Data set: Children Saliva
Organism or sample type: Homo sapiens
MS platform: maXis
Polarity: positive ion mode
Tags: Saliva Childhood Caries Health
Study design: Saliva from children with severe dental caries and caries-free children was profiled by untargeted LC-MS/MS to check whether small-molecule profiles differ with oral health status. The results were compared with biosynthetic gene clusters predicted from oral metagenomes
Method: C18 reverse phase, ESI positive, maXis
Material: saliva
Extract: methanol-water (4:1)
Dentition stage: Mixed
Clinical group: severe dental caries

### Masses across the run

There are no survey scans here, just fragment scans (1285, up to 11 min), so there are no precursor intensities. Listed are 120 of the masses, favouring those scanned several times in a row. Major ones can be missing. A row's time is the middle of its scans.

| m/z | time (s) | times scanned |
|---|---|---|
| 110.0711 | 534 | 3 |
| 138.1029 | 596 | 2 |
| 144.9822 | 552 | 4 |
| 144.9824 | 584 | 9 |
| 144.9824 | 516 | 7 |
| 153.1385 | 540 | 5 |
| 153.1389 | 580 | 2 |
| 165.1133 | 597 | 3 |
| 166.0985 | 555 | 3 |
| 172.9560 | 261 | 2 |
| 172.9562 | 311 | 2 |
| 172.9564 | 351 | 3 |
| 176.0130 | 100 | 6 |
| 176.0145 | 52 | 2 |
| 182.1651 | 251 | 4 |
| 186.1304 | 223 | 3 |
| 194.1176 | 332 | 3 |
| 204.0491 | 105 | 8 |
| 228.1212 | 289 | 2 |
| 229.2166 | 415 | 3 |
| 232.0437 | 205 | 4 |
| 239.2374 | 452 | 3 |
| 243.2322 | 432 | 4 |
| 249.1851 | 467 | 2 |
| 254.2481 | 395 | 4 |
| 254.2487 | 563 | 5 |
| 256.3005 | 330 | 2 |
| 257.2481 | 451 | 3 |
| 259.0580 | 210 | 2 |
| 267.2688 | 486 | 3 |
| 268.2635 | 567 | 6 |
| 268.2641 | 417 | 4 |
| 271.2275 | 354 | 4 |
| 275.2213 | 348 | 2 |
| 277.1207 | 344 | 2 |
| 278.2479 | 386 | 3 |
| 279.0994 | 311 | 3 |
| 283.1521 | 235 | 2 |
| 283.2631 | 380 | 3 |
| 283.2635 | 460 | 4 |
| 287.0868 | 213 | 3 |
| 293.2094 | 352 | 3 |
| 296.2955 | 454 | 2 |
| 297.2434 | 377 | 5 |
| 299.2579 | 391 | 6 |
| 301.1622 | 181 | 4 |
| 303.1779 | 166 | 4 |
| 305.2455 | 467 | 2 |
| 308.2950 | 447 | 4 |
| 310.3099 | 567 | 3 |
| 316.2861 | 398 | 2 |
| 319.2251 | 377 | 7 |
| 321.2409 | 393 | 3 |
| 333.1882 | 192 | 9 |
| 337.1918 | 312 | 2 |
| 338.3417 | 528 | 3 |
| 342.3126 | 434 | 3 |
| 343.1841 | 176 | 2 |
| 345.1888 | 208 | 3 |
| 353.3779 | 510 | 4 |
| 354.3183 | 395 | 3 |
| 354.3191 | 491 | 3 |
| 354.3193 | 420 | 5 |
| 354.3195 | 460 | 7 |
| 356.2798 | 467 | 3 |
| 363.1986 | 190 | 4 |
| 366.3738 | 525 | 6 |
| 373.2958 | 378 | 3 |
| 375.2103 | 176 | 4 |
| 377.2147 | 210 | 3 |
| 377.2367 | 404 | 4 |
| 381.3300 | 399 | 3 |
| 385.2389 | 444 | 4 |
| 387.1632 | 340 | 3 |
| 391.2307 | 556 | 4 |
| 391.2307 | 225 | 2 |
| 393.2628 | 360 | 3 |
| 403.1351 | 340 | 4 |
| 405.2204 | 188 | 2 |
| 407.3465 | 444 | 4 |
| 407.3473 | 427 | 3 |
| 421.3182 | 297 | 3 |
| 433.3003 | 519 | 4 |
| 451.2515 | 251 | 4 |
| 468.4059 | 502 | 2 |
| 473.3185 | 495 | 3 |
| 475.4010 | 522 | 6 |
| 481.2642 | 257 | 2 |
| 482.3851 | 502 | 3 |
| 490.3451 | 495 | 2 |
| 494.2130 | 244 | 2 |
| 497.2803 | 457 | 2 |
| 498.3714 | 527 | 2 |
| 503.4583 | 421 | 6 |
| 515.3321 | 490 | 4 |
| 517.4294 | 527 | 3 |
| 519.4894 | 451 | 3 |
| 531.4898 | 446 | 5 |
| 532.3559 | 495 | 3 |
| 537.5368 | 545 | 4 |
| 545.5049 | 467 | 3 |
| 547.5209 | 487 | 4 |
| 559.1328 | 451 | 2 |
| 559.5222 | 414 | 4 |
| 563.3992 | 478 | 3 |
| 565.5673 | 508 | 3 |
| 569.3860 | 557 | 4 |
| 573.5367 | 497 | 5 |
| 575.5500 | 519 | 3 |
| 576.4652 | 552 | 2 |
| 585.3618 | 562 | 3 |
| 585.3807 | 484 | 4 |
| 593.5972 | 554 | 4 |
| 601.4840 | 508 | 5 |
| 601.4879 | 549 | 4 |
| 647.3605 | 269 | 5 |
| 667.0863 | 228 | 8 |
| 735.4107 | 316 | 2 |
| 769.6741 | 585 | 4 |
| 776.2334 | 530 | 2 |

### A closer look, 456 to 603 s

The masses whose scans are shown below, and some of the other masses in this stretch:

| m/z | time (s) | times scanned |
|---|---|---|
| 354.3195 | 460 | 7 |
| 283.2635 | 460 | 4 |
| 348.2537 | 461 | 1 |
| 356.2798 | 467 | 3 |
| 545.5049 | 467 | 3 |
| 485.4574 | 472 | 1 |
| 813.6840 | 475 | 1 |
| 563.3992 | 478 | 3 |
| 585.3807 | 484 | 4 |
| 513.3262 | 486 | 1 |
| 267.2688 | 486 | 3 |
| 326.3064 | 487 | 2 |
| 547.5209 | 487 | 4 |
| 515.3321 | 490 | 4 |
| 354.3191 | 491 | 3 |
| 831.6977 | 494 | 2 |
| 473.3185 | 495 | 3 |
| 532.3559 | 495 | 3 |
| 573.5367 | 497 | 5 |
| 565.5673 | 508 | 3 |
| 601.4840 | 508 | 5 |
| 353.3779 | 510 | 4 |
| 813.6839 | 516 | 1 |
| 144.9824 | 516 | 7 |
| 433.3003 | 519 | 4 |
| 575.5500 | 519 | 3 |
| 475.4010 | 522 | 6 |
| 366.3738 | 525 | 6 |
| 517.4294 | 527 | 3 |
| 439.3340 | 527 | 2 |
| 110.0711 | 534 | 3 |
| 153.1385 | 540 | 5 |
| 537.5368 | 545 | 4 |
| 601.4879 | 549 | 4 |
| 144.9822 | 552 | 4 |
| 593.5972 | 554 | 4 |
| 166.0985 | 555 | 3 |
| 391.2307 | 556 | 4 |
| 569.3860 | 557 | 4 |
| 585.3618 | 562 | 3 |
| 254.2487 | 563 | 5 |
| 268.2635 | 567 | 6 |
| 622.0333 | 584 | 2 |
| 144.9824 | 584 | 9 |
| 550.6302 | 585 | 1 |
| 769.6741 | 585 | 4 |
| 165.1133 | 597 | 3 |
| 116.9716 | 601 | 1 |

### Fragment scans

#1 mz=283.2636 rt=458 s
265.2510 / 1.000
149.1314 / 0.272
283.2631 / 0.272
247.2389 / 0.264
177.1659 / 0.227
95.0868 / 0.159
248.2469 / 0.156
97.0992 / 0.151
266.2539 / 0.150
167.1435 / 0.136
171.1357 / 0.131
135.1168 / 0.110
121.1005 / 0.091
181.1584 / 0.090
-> The ion is C18H35O2+.
Annotated peaks:
- 283.2631 = precursor
- 265.2510 = C18H33O+ (loss of H2O)
- 181.1584 = C12H21O+ (loss of C6H14O)
- 167.1435 = C11H19O+ (loss of C7H16O)
- 149.1314 = C11H17+
- 135.1168 = C10H15+
- 121.1005 = C9H13+

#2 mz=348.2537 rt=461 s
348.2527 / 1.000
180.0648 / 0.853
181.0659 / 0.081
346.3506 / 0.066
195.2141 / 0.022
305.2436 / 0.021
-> The ion is C21H34NO3+.
Annotated peaks:
- 348.2527 = precursor
- 180.0648 = C9H10NO3+ (loss of C12H24)

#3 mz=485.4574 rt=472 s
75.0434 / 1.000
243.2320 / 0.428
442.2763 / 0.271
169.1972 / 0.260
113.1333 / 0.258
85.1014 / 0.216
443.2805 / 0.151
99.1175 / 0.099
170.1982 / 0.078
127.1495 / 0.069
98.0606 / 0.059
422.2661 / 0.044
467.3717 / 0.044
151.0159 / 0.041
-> The ion is C30H61O4+.
Chance of each structure for C15H30O2 [2M+H]+:
- Dodecyl propionate, CCCCCCCCCCCCOC(=O)CC, p=0.23
- 2,5,7,7-tetramethyloctyl propanoate, CCC(=O)OCC(C)CCC(C)CC(C)(C)C, p=0.06
- CCCCCC(CCCCC)COC(=O)CC (in silico), p=0.03
- 2-butyloctyl propanoate, CCCCCCC(CCCC)COC(=O)CC (in silico), p=0.03
- none of these, p=0.65
Annotated peaks:
- 243.2320 = C15H31O2+
- 113.1333 = C8H17+
- 99.1175 = C7H15+
- 85.1014 = C6H13+
- 75.0434 = C3H7O2+

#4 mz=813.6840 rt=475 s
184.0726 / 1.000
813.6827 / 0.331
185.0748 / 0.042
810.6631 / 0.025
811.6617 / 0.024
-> Lipid: SM 42:2;O2 (C47H93N2O6P, [M+H]+).
Annotated peaks:
- 813.6827 = precursor
- 184.0726 = C5H15NO4P+

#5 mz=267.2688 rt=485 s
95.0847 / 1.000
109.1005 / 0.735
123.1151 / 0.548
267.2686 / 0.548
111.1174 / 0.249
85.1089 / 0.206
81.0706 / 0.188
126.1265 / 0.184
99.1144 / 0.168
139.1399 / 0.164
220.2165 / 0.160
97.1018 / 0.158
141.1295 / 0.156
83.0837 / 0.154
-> The ion is C18H35O+.
Annotated peaks:
- 267.2686 = precursor
- 111.1174 = C8H15+ (loss of C10H20O)
- 109.1005 = C8H13+ (loss of C10H22O)
- 97.1018 = C7H13+ (loss of C11H22O)
- 95.0847 = C7H11+ (loss of C11H24O)
- 81.0706 = C6H9+ (loss of C12H26O)

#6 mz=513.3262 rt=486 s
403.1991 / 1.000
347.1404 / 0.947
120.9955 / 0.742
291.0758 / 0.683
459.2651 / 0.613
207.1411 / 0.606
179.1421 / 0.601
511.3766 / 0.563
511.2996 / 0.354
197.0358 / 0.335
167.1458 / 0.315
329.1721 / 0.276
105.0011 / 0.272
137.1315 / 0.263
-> No confident formula. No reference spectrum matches.

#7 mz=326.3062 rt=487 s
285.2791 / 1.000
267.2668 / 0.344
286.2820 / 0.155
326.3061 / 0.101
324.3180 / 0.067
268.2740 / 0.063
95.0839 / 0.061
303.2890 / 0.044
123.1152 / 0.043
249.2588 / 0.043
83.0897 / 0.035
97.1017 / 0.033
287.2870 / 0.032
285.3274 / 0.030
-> The ion is C20H40NO2+.
Annotated peaks:
- 326.3061 = precursor
- 285.2791 = C18H37O2+ (loss of C2H3N)
- 267.2668 = C18H35O+ (loss of C2H5NO)
- 249.2588 = C18H33+ (loss of C2H7NO2)

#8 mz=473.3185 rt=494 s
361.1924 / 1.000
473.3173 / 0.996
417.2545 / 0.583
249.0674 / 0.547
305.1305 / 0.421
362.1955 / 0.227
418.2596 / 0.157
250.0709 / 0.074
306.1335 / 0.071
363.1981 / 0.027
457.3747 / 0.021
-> C29H46O3P+; most likely C29H45O3P as [M+H]+. No structure assigned. Class: Benzene and substituted derivatives.
Chance of each structure for C29H45O3P [M+H]+:
- CC(C)(C)c1ccc(OP(C)(=O)Oc2ccc(C(C)(C)C)cc2C(C)(C)C)c(C(C)(C)C)c1, p=0.25
- bis(2,4-ditert-butylphenyl) methyl phosphite, COP(Oc1ccc(C(C)(C)C)cc1C(C)(C)C)Oc1ccc(C(C)(C)C)cc1C(C)(C)C, p=0.14
- Cc1cc(C(C)(C)C)c(OP(O)Oc2ccc(C(C)(C)C)cc2C(C)(C)C)c(C(C)(C)C)c1, p=0.11
- none of these, p=0.50
Annotated peaks:
- 473.3173 = precursor
- 417.2545 = C25H38O3P+ (loss of C4H8)
- 361.1924 = C21H30O3P+ (loss of C8H16)
- 305.1305 = C17H22O3P+ (loss of C12H24)
- 249.0674 = C13H14O3P+

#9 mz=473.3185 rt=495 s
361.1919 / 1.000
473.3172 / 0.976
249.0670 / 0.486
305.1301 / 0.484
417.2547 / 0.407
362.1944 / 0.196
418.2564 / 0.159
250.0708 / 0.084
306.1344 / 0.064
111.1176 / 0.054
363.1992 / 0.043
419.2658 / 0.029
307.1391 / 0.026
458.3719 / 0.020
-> C29H46O3P+; most likely C29H45O3P as [M+H]+. No structure assigned.
Chance of each structure for C29H45O3P [M+H]+:
- CC(C)(C)c1ccc(OP(C)(=O)Oc2ccc(C(C)(C)C)cc2C(C)(C)C)c(C(C)(C)C)c1, p=0.25
- bis(2,4-ditert-butylphenyl) methyl phosphite, COP(Oc1ccc(C(C)(C)C)cc1C(C)(C)C)Oc1ccc(C(C)(C)C)cc1C(C)(C)C, p=0.14
- Cc1cc(C(C)(C)C)c(OP(O)Oc2ccc(C(C)(C)C)cc2C(C)(C)C)c(C(C)(C)C)c1, p=0.11
- none of these, p=0.50
Annotated peaks:
- 473.3172 = precursor
- 417.2547 = C25H38O3P+ (loss of C4H8)
- 361.1919 = C21H30O3P+ (loss of C8H16)
- 305.1301 = C17H22O3P+ (loss of C12H24)
- 249.0670 = C13H14O3P+
- 111.1176 = C8H15+

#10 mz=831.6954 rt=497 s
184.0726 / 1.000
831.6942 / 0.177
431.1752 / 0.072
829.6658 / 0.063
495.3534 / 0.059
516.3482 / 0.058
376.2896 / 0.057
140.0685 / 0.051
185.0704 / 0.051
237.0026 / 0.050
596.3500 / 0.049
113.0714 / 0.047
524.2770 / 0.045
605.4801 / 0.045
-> Tentative composition C47H96N2O7P+.
Annotated peaks:
- 831.6942 = precursor
- 495.3534 = C24H52N2O6P+
- 185.0704 = C11H9N2O+
- 184.0726 = C5H15NO4P+
- 113.0714 = C5H9N2O+

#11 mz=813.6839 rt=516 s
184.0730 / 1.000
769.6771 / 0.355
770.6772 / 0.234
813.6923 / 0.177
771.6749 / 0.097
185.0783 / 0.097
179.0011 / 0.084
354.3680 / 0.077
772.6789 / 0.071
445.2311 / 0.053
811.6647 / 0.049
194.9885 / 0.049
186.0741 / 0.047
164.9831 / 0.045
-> Lipid: SM 42:2;O2 (C47H93N2O6P, [M+H]+). Only the total of carbons and double bonds is known.
Annotated peaks:
- 813.6923 = precursor
- 771.6749 = C45H92N2O5P+ (loss of C2H2O)
- 770.6772 = C46H93NO5P+ (loss of HNCO)
- 184.0730 = C5H15NO4P+

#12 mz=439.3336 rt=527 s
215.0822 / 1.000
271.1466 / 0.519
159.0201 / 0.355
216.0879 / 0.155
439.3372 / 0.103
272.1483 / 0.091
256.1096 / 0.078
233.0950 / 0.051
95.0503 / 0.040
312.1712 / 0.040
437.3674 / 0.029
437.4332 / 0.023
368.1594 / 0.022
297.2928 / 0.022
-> C26H48O3P+; most likely C26H47O3P as [M+H]+. No structure assigned.
Chance of each structure for C26H47O3P [M+H]+:
- (2,4-ditert-butylphenyl) dodecyl hydrogen phosphite, CCCCCCCCCCCCOP(O)Oc1ccc(C(C)(C)C)cc1C(C)(C)C, p=0.46
- [dodecoxy(octoxy)phosphoryl]benzene, CCCCCCCCCCCCOP(=O)(OCCCCCCCC)c1ccccc1, p=0.04
- none of these, p=0.50
Annotated peaks:
- 439.3372 = precursor
- 271.1466 = C14H24O3P+ (loss of C12H24)
- 215.0822 = C10H16O3P+
- 159.0201 = C6H8O3P+

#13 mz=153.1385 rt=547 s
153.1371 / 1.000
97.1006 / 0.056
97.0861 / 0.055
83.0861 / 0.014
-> The ion is C9H17N2+.
Annotated peaks:
- 153.1371 = precursor
- 97.1006 = C7H13+ (loss of C2H4N2)
- 83.0861 = C6H11+ (loss of C3H6N2)

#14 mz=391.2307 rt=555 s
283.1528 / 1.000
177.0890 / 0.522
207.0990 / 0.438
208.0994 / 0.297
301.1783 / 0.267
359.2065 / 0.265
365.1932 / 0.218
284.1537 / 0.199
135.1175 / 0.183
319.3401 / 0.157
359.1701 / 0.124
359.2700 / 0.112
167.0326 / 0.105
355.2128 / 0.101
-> Formula C15H30N6O6, ion [M+H]+. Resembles Hexa(methoxymethyl)melamine (C(OC)N(COC)c1nc(N(COC)COC)nc(N(COC)COC)n1) but not peak for peak; possibly an isomer. Belongs to Organic nitrogen compounds / Organonitrogen compounds.
Annotated peaks:
- 283.1528 = C13H21N3O4+•
- 207.0990 = C8H11N6O+
- 177.0890 = C7H9N6+

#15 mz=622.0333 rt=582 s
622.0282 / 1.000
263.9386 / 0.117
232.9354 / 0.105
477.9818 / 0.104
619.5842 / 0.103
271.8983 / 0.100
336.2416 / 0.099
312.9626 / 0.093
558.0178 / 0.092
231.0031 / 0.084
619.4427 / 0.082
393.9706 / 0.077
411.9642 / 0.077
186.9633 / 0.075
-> Losses from the precursor: CH2O2 + H2O to 558.0178. No confident formula. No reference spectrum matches.

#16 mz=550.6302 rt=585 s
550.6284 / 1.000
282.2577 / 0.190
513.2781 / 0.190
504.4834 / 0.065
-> Tentative composition C38H80N+.

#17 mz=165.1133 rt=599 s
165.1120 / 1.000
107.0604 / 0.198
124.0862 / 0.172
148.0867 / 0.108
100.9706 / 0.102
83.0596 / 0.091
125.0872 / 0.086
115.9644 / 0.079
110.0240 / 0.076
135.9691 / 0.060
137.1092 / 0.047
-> The ion is C8H13N4+.
Annotated peaks:
- 165.1120 = precursor
- 148.0867 = C8H10N3+ (loss of NH3)
- 124.0862 = C6H10N3+ (loss of C2H3N)
- 107.0604 = C6H7N2+ (loss of C2H6N2)
- 83.0596 = C4H7N2+ (loss of C4H6N2)

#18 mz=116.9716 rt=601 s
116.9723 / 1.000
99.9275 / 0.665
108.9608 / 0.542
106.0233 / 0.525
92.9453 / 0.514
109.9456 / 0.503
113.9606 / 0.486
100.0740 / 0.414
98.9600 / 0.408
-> Tentative composition C2H3ClNaO2+.

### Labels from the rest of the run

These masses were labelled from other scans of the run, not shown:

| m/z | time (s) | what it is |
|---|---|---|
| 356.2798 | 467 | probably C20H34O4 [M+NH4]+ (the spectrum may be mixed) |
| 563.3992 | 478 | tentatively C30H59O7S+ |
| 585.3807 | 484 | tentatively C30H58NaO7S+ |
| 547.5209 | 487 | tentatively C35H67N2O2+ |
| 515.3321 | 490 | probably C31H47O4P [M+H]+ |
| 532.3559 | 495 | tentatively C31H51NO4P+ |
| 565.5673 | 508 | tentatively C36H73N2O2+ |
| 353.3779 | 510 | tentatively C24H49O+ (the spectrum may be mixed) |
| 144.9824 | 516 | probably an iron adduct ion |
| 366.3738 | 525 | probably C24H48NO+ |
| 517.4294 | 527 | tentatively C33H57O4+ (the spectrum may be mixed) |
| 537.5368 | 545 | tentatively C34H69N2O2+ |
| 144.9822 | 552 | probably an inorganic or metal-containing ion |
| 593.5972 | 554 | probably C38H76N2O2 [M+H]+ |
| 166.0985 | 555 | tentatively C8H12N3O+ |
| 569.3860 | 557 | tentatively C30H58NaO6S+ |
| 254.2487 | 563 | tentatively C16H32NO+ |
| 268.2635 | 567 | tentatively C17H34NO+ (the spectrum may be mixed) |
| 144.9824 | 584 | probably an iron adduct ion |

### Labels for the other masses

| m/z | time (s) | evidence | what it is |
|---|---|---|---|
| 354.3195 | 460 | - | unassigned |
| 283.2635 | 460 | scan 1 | C18H35O2+ |
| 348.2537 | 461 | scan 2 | C21H34NO3+ |
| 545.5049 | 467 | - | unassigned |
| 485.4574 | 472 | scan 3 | C30H61O4+ |
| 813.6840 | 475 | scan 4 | SM 42:2;O2, C47H93N2O6P [M+H]+ |
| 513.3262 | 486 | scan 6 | unassigned |
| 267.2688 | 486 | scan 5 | C18H35O+ |
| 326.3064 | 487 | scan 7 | C20H40NO2+ |
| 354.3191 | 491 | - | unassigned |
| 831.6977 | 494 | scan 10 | tentatively C47H96N2O7P+ |
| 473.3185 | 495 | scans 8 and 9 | probably C29H45O3P [M+H]+ |
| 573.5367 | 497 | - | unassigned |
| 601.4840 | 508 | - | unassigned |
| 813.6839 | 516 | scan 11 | SM 42:2;O2, C47H93N2O6P [M+H]+ |
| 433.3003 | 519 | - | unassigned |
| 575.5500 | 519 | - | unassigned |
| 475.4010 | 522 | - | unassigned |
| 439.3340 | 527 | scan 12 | probably C26H47O3P [M+H]+ |
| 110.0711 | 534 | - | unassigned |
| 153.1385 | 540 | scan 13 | C9H17N2+ |
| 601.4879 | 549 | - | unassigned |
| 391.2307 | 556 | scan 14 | tentatively Hexa(methoxymethyl)melamine or an isomer, C15H30N6O6 [M+H]+, usually a lab contaminant |
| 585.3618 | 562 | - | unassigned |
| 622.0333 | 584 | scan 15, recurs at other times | unassigned (perhaps background, or a peak's tail) |
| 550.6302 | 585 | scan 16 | tentatively C38H80N+ |
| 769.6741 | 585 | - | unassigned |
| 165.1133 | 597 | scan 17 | C8H13N4+ |
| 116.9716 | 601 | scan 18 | tentatively C2H3ClNaO2+ |